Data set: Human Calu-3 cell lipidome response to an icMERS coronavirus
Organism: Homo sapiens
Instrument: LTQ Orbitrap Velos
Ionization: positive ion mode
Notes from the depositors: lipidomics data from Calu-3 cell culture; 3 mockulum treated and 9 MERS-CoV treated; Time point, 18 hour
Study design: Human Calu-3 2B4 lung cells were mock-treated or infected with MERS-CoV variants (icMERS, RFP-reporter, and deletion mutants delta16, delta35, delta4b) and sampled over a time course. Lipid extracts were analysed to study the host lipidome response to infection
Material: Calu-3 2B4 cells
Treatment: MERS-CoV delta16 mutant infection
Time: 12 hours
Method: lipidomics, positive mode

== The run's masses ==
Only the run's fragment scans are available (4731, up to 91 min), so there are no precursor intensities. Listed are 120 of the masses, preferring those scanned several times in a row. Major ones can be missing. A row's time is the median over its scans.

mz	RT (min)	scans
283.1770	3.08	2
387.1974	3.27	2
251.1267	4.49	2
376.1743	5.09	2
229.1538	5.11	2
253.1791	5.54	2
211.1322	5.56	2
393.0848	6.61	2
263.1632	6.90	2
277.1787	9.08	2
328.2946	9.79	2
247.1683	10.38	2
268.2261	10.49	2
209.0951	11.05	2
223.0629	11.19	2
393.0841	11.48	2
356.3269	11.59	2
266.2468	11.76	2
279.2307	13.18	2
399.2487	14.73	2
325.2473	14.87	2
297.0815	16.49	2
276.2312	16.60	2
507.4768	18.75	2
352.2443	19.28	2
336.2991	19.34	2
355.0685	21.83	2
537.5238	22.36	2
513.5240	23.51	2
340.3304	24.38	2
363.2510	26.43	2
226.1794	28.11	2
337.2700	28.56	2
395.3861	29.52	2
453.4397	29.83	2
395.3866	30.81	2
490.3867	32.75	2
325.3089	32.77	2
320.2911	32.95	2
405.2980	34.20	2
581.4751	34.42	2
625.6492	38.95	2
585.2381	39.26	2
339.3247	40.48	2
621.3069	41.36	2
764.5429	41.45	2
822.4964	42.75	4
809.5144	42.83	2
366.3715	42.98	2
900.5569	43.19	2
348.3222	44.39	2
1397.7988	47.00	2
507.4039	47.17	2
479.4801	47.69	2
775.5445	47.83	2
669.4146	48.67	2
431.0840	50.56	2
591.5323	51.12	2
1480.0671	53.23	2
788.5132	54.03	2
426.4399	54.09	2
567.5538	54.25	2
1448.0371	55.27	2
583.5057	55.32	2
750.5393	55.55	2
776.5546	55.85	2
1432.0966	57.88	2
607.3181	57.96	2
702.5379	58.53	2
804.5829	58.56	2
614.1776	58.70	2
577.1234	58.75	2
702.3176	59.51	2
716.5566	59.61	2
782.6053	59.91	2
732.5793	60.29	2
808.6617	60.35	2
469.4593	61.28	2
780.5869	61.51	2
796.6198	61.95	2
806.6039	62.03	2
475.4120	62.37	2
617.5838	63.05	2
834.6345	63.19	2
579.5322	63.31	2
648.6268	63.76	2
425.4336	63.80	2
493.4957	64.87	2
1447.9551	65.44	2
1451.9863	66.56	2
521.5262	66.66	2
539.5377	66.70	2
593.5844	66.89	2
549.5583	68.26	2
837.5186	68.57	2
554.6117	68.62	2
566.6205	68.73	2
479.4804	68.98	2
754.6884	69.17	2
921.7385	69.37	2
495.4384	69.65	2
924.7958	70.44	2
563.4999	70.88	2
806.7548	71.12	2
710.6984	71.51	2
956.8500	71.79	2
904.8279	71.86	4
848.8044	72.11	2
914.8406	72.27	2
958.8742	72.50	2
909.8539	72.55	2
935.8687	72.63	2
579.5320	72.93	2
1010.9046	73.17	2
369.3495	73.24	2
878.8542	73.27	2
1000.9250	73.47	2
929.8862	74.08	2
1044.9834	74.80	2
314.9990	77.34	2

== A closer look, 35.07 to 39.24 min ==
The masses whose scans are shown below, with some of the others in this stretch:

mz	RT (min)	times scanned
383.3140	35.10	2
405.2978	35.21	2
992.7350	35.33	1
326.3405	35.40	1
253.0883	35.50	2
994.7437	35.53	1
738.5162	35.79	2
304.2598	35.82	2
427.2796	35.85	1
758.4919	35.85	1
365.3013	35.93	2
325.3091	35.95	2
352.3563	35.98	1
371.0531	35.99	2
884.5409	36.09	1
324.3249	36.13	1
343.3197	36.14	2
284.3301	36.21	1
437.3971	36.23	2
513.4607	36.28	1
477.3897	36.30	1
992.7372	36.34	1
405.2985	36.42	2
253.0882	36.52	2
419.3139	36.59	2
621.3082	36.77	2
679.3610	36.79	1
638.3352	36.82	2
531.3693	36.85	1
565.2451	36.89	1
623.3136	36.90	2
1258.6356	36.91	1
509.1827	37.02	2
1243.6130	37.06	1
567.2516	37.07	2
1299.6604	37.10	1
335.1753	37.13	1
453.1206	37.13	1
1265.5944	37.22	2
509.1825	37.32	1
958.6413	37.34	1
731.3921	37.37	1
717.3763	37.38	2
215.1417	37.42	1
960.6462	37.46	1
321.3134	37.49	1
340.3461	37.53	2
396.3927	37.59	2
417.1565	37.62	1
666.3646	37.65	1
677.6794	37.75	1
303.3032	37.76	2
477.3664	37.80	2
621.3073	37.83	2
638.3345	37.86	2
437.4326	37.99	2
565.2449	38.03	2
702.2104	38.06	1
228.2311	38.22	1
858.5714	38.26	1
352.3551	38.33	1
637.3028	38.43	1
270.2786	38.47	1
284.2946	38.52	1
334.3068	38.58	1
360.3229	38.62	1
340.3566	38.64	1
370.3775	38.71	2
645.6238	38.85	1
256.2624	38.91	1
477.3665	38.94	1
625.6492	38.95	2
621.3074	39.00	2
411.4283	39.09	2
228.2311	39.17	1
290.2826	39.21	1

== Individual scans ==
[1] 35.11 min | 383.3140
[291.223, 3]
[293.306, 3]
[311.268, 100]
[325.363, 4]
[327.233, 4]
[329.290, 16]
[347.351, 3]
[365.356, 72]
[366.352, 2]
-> The ion is C23H43O4+. This scan alone may not settle the call. Much of the strong signal is not assigned to this ion.

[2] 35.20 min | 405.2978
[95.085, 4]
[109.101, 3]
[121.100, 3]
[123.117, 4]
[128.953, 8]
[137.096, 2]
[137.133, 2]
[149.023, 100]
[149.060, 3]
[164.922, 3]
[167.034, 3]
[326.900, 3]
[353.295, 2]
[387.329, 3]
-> Likely formula C25H40O4 ([M+H]+, ion C25H41O4+). Confidence 0.72. Likely class: Benzene and substituted derivatives.
Assigned peaks: m/z 123.117 C9H15+; m/z 149.023 C8H5O3+

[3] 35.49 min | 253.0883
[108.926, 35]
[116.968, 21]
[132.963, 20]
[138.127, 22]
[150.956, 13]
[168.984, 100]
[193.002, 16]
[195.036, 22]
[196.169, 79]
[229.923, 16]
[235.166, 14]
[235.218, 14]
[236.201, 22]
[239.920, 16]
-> Formula: undetermined. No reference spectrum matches.

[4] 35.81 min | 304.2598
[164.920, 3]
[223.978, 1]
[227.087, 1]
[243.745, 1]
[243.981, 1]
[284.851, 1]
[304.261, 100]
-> Ion formula probably C18H35NNaO+. This ion alone may not settle the call.

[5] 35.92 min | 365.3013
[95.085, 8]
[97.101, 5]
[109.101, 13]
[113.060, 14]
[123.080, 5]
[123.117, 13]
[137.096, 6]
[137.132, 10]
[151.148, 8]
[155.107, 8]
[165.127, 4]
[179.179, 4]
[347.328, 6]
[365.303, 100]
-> Ion formula probably C21H42NaO3+. This ion alone may not settle the call. Confidence 0.61.
Assigned peaks: m/z 95.085 C7H11+; m/z 97.101 C7H13+; m/z 109.101 C8H13+; m/z 113.060 C6H9O2+; m/z 123.080 C8H11O+; m/z 123.117 C9H15+; m/z 137.096 C9H13O+; m/z 137.132 C10H17+; m/z 151.148 C11H19+; m/z 155.107 C9H15O2+; m/z 165.127 C11H17O+; m/z 179.179 C13H23+; m/z 365.303 C21H42NaO3+ precursor

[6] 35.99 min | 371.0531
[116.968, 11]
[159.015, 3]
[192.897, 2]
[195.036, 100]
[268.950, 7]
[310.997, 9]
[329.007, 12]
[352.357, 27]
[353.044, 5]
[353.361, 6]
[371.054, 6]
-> Likely metal adduct ion. Confidence 0.78.

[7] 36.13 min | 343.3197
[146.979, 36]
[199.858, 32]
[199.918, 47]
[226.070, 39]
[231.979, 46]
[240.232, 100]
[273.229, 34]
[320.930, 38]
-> Ion formula probably C21H43O3+. This scan alone may not settle the call.

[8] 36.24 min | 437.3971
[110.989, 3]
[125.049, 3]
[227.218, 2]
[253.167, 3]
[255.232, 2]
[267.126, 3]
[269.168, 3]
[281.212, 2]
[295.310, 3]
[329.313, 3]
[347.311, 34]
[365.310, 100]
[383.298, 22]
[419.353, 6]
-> Ion formula probably C28H53O3+. This scan alone may not settle the call. Much of the strong signal is not assigned to this ion.

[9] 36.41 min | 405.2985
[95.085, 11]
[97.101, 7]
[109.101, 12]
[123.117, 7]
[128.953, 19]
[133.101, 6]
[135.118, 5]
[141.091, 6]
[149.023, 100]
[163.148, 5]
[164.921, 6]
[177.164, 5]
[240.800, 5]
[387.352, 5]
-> Ion formula probably C25H41O4+. Confidence 0.69. Likely class: Benzene and substituted derivatives.
Assigned peaks: m/z 95.085 C7H11+; m/z 97.101 C7H13+; m/z 109.101 C8H13+; m/z 123.117 C9H15+; m/z 133.101 C10H13+; m/z 141.091 C8H13O2+; m/z 149.023 C8H5O3+; m/z 163.148 C12H19+; m/z 177.164 C13H21+

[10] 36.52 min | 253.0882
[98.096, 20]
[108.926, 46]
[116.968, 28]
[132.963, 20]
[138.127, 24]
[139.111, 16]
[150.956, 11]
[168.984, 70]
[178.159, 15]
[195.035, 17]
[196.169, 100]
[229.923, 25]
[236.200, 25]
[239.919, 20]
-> Formula: undetermined. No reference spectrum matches.

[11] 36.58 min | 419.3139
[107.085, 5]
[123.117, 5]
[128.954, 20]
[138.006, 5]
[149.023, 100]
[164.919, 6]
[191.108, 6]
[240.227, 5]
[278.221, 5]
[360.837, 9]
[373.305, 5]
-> Likely formula C26H42O4 ([M+H]+, ion C26H43O4+). Confidence 0.87. Likely class: Benzene and substituted derivatives.
Ranked candidates for C26H42O4 [M+H]+: Diisononyl phthalate, CC(C)CCCCCCOC(=O)c1ccccc1C(=O)OCCCCCCC(C)C 0.21; Octyl decyl phthalate, CCCCCCCCCCOC(=O)c1ccccc1C(=O)OCCCCCCCC 0.06; 2-O-(5-methylhexyl) 1-O-undecyl benzene-1,2-dicarboxylate, CCCCCCCCCCCOC(=O)c1ccccc1C(=O)OCCCCC(C)C 0.04; 1-O-dodecyl 2-O-(4-methylpentyl) benzene-1,2-dicarboxylate, CCCCCCCCCCCCOC(=O)c1ccccc1C(=O)OCCCC(C)C 0.04; Dinonyl phthalate, CCCCCCCCCOC(=O)c1ccccc1C(=O)OCCCCCCCCC 0.03; none of these 0.62
Assigned peaks: m/z 107.085 C8H11+; m/z 123.117 C9H15+; m/z 149.023 C8H5O3+

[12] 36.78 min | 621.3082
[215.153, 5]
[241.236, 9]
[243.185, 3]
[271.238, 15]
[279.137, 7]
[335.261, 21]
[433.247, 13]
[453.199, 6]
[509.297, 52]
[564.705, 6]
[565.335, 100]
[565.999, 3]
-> The ion is C33H51O7P2+. This scan alone may not settle the call. Much of the strong signal is not assigned to this ion.

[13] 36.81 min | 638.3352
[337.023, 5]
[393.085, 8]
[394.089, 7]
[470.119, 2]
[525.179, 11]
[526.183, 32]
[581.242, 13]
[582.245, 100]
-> Ion formula probably C33H54NO7P2+. This ion alone may not settle the call. Much of the strong signal is not assigned to this ion.

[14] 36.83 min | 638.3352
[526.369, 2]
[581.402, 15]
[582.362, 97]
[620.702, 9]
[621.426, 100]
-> Ion formula probably C33H54NO7P2+. This ion alone may not settle the call. Much of the strong signal is not assigned to this ion.

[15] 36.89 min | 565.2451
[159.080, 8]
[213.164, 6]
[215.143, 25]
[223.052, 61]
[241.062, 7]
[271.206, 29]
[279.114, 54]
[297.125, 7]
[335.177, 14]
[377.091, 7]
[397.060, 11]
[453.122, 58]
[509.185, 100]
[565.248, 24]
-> Ion formula probably C29H43O7P2+. Confidence 0.58.
Assigned peaks: m/z 159.080 C11H11O+; m/z 213.164 C16H21+; m/z 215.143 C15H19O+; m/z 223.052 C11H12O3P+; m/z 241.062 C11H14O4P+; m/z 271.206 C19H27O+; m/z 279.114 C15H20O3P+; m/z 297.125 C15H22O4P+; m/z 335.177 C19H28O3P+; m/z 377.091 C15H23O7P2+ loss of C14H20; m/z 397.060 C17H19O7P2+ loss of C12H24; m/z 453.122 C21H27O7P2+ loss of C8H16; m/z 509.185 C25H35O7P2+ loss of C4H8; m/z 565.248 C29H43O7P2+ precursor

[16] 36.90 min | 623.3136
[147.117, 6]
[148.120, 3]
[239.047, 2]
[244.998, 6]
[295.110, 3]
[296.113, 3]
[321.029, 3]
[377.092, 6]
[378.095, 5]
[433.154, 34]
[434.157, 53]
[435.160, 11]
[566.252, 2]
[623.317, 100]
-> Ion formula probably C33H51O7P2+. What was isolated is the M+2 isotope of that ion.

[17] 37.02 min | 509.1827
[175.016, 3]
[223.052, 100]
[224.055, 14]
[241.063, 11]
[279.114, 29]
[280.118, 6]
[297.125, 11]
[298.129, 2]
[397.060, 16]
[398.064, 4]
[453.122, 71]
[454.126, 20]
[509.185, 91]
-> Likely metal adduct ion. Confidence 0.66.

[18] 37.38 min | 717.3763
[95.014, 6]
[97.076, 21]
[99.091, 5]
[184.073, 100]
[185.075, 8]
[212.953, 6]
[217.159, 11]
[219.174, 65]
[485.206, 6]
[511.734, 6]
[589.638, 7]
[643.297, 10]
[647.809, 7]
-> Fragments with one fitting formula: 99.091 C5H11N2+, 97.076 C5H9N2+. Formula: undetermined. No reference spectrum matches.

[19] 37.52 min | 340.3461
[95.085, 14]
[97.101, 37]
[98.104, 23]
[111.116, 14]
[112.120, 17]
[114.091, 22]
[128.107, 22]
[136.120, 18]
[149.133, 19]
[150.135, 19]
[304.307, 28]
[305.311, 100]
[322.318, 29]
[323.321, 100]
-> Losses from the precursor: NH3 to 323.321, H2O + NH3 to 305.311. Fragments with one fitting formula: 128.107 C7H14NO+, 114.091 C6H12NO+, 111.116 C8H15+, 97.101 C7H13+, 95.085 C7H11+. Formula: undetermined. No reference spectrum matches.

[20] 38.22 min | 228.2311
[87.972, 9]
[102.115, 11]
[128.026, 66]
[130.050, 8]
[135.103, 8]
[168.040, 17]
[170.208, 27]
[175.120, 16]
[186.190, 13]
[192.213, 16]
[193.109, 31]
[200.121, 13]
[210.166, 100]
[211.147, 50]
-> Ion formula probably C14H30NO+. Much of the strong signal is not assigned to this ion.

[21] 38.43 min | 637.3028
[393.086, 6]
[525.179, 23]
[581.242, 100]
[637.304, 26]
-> Losses from the precursor: C4H8 to 581.242. Candidate ion formulas, none certain: C29H49O15+, score 0.76; C27H50NaO15+, score 0.10. The first would be C29H48O15 as [M+H]+. Assuming C29H49O15+: fragments: 581.242 C25H41O15+, 525.179 C21H33O15+, 393.086 C11H21O15+. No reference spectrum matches.

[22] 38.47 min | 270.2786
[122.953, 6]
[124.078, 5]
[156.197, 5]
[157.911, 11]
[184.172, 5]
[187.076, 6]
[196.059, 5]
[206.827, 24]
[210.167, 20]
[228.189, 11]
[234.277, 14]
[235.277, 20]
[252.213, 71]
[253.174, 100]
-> Ion formula probably C17H36NO+. This scan alone may not settle the call. Much of the strong signal is not assigned to this ion.

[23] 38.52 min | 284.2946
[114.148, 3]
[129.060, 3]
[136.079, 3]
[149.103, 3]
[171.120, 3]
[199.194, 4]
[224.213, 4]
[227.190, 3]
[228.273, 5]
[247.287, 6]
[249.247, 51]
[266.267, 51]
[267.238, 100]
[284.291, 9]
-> Ion formula probably C18H38NO+. This scan alone may not settle the call. Much of the strong signal is not assigned to this ion.

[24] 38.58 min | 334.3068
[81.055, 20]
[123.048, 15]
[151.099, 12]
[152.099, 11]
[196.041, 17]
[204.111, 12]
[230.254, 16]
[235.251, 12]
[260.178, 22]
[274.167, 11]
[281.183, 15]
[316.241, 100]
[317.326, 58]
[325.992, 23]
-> Ion formula probably C20H41NNaO+. This ion alone may not settle the call.

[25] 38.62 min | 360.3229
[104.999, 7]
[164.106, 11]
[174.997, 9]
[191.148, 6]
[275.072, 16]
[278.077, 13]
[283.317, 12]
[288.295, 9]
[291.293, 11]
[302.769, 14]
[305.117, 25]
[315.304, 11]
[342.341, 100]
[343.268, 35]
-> Ion formula probably C22H43NNaO+. This ion alone may not settle the call. Much of the strong signal is not assigned to this ion.

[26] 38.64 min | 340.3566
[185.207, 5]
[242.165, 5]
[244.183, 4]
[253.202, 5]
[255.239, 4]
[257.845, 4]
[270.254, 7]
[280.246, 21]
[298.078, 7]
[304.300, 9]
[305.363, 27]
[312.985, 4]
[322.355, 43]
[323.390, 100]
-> Ion formula probably C22H46NO+. This scan alone may not settle the call. Much of the strong signal is not assigned to this ion.

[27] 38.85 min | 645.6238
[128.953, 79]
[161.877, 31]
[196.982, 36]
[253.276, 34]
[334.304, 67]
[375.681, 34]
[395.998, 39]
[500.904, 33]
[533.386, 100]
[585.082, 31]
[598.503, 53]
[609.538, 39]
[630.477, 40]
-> Ion formula probably C40H82N2NaO2+. This ion alone may not settle the call.

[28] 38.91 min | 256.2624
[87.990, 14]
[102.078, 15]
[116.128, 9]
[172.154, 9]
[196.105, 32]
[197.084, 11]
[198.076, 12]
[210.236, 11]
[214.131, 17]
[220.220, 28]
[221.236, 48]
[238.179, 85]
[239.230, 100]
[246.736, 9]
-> Ion formula probably C16H34NO+. Much of the strong signal is not assigned to this ion.

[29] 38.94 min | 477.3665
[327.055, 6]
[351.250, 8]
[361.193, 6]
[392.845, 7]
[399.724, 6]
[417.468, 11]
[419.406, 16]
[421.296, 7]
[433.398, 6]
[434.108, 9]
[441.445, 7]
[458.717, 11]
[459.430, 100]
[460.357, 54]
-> Ion formula probably C28H49N2O4+. This scan alone may not settle the call.

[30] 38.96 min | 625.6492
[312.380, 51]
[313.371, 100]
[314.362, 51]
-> Ion formula probably C40H83N2O2+. What was isolated is the M+2 isotope of that ion.

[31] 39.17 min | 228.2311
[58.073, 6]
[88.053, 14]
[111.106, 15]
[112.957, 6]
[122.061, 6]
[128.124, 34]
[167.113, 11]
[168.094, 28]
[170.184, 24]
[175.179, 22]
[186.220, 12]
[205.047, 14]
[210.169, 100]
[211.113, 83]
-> Ion formula probably C14H30NO+. This scan alone may not settle the call. Much of the strong signal is not assigned to this ion.

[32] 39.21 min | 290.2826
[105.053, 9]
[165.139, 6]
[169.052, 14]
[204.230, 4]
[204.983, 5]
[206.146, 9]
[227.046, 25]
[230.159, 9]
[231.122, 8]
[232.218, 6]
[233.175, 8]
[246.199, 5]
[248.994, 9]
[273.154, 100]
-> Ion formula probably C20H36N+. Much of the strong signal is not assigned to this ion.

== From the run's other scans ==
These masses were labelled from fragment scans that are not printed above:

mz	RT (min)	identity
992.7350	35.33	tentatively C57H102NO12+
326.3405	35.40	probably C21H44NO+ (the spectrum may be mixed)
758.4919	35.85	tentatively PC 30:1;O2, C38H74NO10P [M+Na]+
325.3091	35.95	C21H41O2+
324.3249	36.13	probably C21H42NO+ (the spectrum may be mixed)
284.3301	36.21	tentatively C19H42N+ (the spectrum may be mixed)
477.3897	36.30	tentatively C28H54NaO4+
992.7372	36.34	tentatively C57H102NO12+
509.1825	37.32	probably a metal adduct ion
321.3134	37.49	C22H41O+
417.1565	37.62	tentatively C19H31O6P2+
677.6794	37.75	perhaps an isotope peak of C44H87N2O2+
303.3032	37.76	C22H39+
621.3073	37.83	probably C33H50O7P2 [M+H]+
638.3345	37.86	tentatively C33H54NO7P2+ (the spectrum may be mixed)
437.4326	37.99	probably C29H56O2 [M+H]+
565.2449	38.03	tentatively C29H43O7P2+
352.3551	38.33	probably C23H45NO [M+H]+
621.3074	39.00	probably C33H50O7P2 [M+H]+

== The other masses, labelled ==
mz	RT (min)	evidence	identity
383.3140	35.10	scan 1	probably C23H43O4+ (the spectrum may be mixed)
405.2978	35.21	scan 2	probably C25H40O4 [M+H]+
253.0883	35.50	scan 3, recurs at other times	not assigned (perhaps background, or a peak's tail)
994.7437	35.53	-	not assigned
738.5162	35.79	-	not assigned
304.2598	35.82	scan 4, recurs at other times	tentatively C18H35NNaO+ (perhaps background, or a peak's tail)
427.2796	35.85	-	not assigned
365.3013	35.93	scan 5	tentatively C21H42NaO3+
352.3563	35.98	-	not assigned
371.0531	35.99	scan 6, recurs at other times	probably a metal adduct ion (perhaps background, or a peak's tail)
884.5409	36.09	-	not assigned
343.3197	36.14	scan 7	tentatively C21H43O3+
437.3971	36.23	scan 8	tentatively C28H53O3+ (the spectrum may be mixed)
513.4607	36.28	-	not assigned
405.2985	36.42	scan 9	tentatively C25H41O4+
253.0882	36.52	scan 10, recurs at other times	not assigned (perhaps background, or a peak's tail)
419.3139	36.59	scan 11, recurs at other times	probably C26H42O4 [M+H]+ (perhaps background, or a peak's tail)
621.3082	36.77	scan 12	probably C33H51O7P2+ (the spectrum may be mixed)
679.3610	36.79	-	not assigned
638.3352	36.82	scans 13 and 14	tentatively C33H54NO7P2+ (the spectrum may be mixed)
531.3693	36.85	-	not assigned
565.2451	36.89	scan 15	tentatively C29H43O7P2+
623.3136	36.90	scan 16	perhaps an isotope peak of C33H51O7P2+
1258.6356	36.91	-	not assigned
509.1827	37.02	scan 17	probably a metal adduct ion
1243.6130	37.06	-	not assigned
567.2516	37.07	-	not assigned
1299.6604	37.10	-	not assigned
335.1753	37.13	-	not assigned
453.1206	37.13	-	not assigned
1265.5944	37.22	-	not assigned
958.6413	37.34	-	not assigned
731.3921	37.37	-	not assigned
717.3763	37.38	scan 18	not assigned
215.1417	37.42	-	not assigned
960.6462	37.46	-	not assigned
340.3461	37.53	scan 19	not assigned
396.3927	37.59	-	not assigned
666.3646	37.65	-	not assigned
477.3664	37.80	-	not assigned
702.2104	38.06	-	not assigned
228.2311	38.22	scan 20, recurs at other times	tentatively C14H30NO+ (the spectrum may be mixed) (perhaps background, or a peak's tail)
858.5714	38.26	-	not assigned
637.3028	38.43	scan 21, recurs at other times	not assigned (perhaps background, or a peak's tail)
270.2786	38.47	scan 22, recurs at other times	tentatively C17H36NO+ (the spectrum may be mixed) (perhaps background, or a peak's tail)
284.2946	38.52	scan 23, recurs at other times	tentatively C18H38NO+ (the spectrum may be mixed) (perhaps background, or a peak's tail)
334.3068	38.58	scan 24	tentatively C20H41NNaO+
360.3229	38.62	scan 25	tentatively C22H43NNaO+ (the spectrum may be mixed)
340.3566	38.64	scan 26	tentatively C22H46NO+ (the spectrum may be mixed)
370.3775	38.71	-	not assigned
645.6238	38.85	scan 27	tentatively C40H82N2NaO2+
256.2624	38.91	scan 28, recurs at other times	tentatively C16H34NO+ (the spectrum may be mixed) (perhaps background, or a peak's tail)
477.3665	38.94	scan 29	tentatively C28H49N2O4+
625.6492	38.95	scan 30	perhaps an isotope peak of C40H83N2O2+
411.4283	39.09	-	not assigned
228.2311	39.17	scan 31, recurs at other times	tentatively C14H30NO+ (the spectrum may be mixed) (perhaps background, or a peak's tail)
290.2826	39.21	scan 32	tentatively C20H36N+ (the spectrum may be mixed)